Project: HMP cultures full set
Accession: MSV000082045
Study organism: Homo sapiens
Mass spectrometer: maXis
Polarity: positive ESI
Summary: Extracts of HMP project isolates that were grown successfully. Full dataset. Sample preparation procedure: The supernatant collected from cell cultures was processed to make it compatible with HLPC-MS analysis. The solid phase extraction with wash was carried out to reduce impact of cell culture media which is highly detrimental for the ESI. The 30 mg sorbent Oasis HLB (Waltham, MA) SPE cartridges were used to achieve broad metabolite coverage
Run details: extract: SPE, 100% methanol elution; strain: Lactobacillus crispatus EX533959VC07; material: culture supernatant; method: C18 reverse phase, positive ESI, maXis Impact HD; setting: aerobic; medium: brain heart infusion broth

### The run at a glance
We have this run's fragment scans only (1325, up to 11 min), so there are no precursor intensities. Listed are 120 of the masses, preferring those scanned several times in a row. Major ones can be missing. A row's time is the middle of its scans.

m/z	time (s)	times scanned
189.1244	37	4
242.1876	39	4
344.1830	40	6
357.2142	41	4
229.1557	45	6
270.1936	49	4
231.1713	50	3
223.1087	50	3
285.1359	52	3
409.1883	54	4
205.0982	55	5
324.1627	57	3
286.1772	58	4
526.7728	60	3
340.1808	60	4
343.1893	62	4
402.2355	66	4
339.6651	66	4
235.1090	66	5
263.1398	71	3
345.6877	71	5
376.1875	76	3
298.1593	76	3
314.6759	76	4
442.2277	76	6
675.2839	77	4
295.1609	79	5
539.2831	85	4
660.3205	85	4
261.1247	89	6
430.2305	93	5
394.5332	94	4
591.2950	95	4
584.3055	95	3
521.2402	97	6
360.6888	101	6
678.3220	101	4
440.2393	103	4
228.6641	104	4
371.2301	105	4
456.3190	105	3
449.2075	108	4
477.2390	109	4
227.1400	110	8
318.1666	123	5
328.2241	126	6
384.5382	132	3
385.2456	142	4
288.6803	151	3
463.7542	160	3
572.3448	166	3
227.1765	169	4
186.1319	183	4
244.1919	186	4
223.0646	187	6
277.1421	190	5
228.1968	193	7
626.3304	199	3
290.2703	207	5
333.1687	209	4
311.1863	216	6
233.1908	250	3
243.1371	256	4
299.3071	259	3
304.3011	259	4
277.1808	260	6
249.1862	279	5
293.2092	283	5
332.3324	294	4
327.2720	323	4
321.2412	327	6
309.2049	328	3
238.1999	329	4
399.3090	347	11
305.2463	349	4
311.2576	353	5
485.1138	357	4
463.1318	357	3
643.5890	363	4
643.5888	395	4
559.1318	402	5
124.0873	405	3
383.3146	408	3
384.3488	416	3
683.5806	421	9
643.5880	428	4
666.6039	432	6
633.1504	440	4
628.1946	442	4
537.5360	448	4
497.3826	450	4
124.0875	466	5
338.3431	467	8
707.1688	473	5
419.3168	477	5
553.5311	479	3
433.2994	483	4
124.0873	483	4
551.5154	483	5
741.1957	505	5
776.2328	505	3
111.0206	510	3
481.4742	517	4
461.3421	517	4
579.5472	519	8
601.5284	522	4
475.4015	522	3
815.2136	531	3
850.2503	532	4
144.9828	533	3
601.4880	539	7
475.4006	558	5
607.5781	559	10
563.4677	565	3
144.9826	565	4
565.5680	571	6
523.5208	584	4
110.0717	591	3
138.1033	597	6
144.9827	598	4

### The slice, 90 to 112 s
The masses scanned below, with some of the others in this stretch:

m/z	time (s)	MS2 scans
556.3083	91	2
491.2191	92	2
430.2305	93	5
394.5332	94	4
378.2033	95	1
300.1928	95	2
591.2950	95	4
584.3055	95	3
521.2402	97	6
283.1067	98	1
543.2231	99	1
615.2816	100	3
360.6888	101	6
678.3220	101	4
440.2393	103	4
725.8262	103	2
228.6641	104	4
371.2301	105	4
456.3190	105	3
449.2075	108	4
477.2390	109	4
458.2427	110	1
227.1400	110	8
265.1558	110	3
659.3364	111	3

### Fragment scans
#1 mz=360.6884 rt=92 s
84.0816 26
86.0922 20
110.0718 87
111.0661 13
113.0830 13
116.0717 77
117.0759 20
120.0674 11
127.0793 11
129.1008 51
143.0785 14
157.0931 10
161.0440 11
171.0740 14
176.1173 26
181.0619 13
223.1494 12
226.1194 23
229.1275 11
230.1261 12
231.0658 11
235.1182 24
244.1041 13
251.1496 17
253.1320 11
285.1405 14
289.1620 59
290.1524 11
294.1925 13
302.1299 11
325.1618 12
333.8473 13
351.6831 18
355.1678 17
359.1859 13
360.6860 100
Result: By mass alone: 116.0717 C5H10NO2+, 111.0661 C4H7N4+, 84.0816 C5H10N+. Commonly read as 84.0816 (lysine or pipecolate immonium), though other structures fit.

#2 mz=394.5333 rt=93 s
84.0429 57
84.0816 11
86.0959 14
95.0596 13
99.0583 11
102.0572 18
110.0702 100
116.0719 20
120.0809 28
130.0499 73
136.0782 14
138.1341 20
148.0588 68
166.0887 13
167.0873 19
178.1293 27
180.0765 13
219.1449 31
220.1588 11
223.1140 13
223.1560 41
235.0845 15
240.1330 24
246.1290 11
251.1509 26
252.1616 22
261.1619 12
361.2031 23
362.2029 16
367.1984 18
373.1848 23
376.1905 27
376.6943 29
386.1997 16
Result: By mass alone: 130.0499 C5H8NO3+, 120.0809 C8H10N+, 116.0719 C5H10NO2+, 86.0959 C5H12N+, 84.0816 C5H10N+. Commonly read as 120.0809 (phenylalanine immonium), though other structures fit.

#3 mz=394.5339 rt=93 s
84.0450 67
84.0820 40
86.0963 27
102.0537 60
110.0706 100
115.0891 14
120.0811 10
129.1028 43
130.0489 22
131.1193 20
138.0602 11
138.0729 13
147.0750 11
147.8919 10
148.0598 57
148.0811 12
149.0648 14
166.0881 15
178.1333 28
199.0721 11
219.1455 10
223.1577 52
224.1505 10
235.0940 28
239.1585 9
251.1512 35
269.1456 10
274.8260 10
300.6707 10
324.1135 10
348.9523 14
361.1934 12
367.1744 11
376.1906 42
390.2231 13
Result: By mass alone: 166.0881 C9H12NO2+, 131.1193 C6H15N2O+, 120.0811 C8H10N+, 86.0963 C5H12N+, 84.0820 C5H10N+, 84.0450 C4H6NO+. Commonly read as 86.0963 (leucine or isoleucine immonium), 84.0820 (lysine or pipecolate immonium), 84.0450 (glutamate or glutamine fragment), though other structures fit.

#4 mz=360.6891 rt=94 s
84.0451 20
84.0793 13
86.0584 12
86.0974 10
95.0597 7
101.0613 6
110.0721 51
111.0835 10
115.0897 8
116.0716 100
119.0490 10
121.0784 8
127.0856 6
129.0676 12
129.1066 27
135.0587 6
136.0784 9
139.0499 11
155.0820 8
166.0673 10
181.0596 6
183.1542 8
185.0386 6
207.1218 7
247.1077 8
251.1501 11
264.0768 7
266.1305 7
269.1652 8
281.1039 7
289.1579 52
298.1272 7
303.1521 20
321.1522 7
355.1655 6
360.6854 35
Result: By mass alone: 116.0716 C5H10NO2+, 86.0974 C5H12N+, 84.0451 C4H6NO+. Commonly read as 84.0451 (glutamate or glutamine fragment), though other structures fit.

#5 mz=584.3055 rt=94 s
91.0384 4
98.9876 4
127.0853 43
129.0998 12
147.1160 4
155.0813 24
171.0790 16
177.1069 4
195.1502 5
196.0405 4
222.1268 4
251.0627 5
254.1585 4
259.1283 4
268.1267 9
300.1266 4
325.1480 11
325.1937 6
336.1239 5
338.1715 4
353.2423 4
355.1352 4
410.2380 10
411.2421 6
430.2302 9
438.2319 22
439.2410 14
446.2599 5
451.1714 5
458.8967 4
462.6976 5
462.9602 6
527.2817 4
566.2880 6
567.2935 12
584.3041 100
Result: Likely formula C25H41N7O9 ([M+H]+, ion C25H42N7O9+). This scan alone may not settle the call.
Peak assignments: 584.3041: C25H42N7O9+ precursor | 527.2817: C23H39N6O8+ loss of C2H3NO | 451.1714: C21H27N2O9+ loss of C4H15N5 | 439.2410: C17H35N4O9+ loss of C8H7N3 | 438.2319: C15H32N7O8+ loss of C10H10O | 355.1352: C13H19N6O6+ | 338.1715: C16H24N3O5+ | 336.1239: C17H20O7+• | 325.1937: C20H25N2O2+ | 268.1267: C7H18N5O6+ | 222.1268: C16H16N+ | 195.1502: C11H19N2O+ | 171.0790: C10H9N3+• | 155.0813: C7H11N2O2+ | 91.0384: C3H7O3+

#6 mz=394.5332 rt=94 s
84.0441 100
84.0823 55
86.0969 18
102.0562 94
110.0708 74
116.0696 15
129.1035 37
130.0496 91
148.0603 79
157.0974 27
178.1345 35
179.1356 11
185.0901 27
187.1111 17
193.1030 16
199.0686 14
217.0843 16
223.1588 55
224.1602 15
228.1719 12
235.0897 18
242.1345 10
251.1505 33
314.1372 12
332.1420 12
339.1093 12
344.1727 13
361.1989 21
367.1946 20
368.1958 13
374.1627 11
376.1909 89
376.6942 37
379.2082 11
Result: By mass alone: 129.1035 C6H13N2O+, 102.0562 C4H8NO2+, 86.0969 C5H12N+. Commonly read as 86.0969 (leucine or isoleucine immonium), though other structures fit.

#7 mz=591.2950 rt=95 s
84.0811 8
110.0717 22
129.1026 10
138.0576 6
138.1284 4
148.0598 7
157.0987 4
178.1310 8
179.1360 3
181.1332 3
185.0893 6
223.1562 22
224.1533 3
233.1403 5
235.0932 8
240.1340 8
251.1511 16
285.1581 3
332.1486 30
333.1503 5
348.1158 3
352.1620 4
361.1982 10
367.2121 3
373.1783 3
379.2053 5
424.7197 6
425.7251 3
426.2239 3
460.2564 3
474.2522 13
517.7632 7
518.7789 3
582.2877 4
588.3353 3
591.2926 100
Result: By mass alone: 138.1284 C9H16N+, 84.0811 C5H10N+. Commonly read as 84.0811 (lysine or pipecolate immonium), though other structures fit.

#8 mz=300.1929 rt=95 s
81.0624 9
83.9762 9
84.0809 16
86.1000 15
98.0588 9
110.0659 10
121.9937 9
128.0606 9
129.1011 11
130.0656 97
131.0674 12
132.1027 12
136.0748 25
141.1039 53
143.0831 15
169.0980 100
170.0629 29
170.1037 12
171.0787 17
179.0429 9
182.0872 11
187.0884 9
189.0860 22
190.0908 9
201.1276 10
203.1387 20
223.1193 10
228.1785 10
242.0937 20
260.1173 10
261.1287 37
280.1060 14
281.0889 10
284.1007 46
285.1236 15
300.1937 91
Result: Ion formula probably C14H26N3O4+.

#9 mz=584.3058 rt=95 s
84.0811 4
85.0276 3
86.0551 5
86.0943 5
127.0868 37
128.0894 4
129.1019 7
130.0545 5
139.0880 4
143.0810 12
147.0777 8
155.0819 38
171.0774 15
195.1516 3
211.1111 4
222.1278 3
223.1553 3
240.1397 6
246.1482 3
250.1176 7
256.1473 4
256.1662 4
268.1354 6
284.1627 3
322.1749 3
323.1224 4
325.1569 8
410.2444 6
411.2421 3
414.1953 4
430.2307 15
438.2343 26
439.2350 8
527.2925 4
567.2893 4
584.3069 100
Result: Likely formula C25H41N7O9 ([M+H]+, ion C25H42N7O9+).
Peak assignments: 584.3069: C25H42N7O9+ precursor | 430.2307: C18H32N5O7+ loss of C7H10N2O2 | 256.1662: C12H22N3O3+ | 240.1397: C16H18NO+ | 222.1278: C16H16N+ | 171.0774: C7H11N2O3+ | 155.0819: C7H11N2O2+ | 147.0777: C5H11N2O3+ | 139.0880: C7H11N2O+ | 129.1019: C6H13N2O+ | 127.0868: C6H11N2O+ | 84.0811: C5H10N+

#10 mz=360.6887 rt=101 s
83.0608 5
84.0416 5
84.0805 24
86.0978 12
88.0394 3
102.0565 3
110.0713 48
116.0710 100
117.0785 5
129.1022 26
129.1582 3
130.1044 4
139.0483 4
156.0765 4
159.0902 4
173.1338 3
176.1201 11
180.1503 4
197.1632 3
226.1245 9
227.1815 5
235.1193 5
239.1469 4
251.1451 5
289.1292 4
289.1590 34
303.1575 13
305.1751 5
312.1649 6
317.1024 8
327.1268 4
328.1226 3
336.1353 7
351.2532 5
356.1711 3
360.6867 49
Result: By mass alone: 116.0710 C5H10NO2+, 86.0978 C5H12N+, 84.0805 C5H10N+, 83.0608 C4H7N2+. Commonly read as 84.0805 (lysine or pipecolate immonium), though other structures fit.

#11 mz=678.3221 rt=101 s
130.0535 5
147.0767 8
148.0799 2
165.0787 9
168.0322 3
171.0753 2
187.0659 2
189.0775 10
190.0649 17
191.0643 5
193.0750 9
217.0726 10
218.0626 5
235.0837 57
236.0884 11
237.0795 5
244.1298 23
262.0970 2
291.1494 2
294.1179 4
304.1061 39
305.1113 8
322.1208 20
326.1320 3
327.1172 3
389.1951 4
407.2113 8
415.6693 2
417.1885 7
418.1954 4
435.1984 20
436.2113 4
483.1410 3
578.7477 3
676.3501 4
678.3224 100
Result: Ion formula probably C29H44N9O10+.
Peak assignments: 678.3224: C29H44N9O10+ precursor | 193.0750: C10H11NO3+• | 190.0649: C14H8N+ | 147.0767: C5H11N2O3+

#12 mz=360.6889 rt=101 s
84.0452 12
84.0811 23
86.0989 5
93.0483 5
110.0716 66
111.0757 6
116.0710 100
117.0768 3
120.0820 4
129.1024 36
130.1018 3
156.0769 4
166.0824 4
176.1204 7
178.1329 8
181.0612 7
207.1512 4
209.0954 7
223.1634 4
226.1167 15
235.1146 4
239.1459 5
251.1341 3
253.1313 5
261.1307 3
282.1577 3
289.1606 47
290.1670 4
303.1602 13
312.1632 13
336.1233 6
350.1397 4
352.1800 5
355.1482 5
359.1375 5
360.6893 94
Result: By mass alone: 116.0710 C5H10NO2+, 84.0811 C5H10N+, 84.0452 C4H6NO+. Commonly read as 84.0811 (lysine or pipecolate immonium), though other structures fit.

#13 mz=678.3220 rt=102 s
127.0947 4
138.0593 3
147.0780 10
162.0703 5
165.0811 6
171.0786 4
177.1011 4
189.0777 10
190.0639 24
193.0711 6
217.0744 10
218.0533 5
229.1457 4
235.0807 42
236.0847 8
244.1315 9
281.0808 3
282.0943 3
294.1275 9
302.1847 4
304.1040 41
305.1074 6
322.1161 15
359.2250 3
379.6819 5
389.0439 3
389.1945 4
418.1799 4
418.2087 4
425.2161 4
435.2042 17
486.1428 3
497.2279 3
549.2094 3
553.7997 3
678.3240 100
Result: Ion formula probably C29H44N9O10+.
Peak assignments: 678.3240: C29H44N9O10+ precursor | 418.1799: C13H24N9O7+ | 389.0439: C9H9N8O10+ | 217.0744: C12H11NO3+• | 190.0639: C11H10O3+• | 147.0780: C5H11N2O3+

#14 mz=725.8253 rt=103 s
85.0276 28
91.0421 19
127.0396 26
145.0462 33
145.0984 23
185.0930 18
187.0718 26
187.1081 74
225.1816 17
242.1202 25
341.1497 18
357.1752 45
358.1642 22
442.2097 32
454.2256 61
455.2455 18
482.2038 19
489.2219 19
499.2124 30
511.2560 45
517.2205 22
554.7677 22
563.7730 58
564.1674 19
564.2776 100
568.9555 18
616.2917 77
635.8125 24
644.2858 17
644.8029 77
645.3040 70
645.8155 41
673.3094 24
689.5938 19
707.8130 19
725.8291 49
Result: Precursor loses H2O to 707.8130, C6H10O5 to 563.7730.

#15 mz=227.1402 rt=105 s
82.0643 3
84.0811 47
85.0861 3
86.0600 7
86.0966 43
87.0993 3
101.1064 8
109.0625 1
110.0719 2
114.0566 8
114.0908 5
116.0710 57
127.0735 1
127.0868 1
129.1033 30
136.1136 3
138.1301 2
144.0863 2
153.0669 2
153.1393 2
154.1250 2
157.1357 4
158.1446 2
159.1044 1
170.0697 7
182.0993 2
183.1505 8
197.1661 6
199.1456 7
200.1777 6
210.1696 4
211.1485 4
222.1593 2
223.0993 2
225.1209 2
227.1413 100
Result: Likely formula C11H18N2O3 ([M+H]+, ion C11H19N2O3+). Likely class: Carboxylic acids and derivatives.
Structure candidates for C11H18N2O3 [M+H]+, most likely first: CCC(C)C1NC(=O)C2CC(O)CN2C1=O (0.05) | cyclo(L-Leu-L-4-Hyp), CC(C)CC1NC(=O)C2CC(O)CN2C1=O (0.05) | CCC(C)C1NC(=O)C2C(O)CCN2C1=O (0.04) | none of these (0.86)
Peak assignments: 227.1413: C11H19N2O3+ precursor | 199.1456: C10H19N2O2+ loss of CO | 183.1505: C10H19N2O+ loss of CO2 | 170.0697: C7H10N2O3+• | 136.1136: C9H14N+ loss of C2H5NO3 | 129.1033: C6H13N2O+ loss of C5H6O2 | 116.0710: C5H10NO2+ loss of C6H9NO | 114.0908: C6H12NO+ loss of C5H7NO2 | 86.0966: C5H12N+ loss of C6H7NO3 | 86.0600: C4H8NO+ loss of C7H11NO2 | 84.0811: C5H10N+ loss of C6H9NO3 | 82.0643: C5H8N+ loss of C6H11NO3

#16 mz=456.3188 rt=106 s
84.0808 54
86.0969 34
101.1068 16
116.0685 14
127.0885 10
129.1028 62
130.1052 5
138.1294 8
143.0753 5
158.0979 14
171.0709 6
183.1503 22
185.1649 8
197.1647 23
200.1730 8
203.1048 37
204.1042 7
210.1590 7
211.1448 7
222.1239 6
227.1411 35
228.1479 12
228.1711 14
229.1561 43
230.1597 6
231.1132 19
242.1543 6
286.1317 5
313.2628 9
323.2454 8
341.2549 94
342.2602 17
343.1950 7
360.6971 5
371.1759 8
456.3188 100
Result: Likely formula C22H41N5O5 ([M+H]+, ion C22H42N5O5+).
Structure candidates for C22H41N5O5 [M+H]+, most likely first: CC(C)CC(NC(=O)C(NC(=O)C(N)CCCCN)C(C)C)C(=O)N1CCCC1C(=O)O (in silico) (0.09) | CCC(C)C(NC(=O)C(NC(=O)C(N)CCCCN)C(C)C)C(=O)N1CCCC1C(=O)O (in silico) (0.03) | none of these (0.88)
Peak assignments: 456.3188: C22H42N5O5+ precursor | 341.2549: C17H33N4O3+ loss of C5H9NO2 | 323.2454: C17H31N4O2+ loss of C5H11NO3 | 242.1543: C16H20NO+ | 231.1132: C13H15N2O2+ | 229.1561: C11H21N2O3+ | 228.1711: C11H22N3O2+ | 227.1411: C11H19N2O3+ | 222.1239: C11H16N3O2+ | 211.1448: C11H19N2O2+ | 203.1048: C8H15N2O4+ | 197.1647: C11H21N2O+ | 185.1649: C10H21N2O+ | 183.1503: C10H19N2O+ | 158.0979: C11H12N+ | 138.1294: C9H16N+ | 129.1028: C6H13N2O+ | 101.1068: C5H13N2+ | 86.0969: C5H12N+ | 84.0808: C5H10N+

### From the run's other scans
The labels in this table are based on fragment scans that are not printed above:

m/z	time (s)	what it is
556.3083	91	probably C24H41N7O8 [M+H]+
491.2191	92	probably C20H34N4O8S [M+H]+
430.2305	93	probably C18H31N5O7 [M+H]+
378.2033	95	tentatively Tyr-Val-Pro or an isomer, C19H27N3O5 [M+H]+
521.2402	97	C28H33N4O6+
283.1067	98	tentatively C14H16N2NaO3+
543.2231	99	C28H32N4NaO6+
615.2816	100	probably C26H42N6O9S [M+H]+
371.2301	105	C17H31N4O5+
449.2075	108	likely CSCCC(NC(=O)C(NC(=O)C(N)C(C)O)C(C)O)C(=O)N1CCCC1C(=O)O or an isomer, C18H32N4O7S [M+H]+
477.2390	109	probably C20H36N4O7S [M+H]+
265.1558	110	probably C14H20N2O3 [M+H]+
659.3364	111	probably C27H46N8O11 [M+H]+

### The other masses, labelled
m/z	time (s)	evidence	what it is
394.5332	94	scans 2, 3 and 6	unassigned
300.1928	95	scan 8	tentatively C14H26N3O4+
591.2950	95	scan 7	unassigned
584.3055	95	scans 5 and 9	probably C25H41N7O9 [M+H]+
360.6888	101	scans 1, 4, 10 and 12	unassigned
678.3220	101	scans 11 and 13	tentatively C29H44N9O10+
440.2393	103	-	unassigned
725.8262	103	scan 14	unassigned
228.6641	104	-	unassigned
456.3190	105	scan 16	probably C22H41N5O5 [M+H]+
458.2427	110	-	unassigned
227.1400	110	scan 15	probably C11H18N2O3 [M+H]+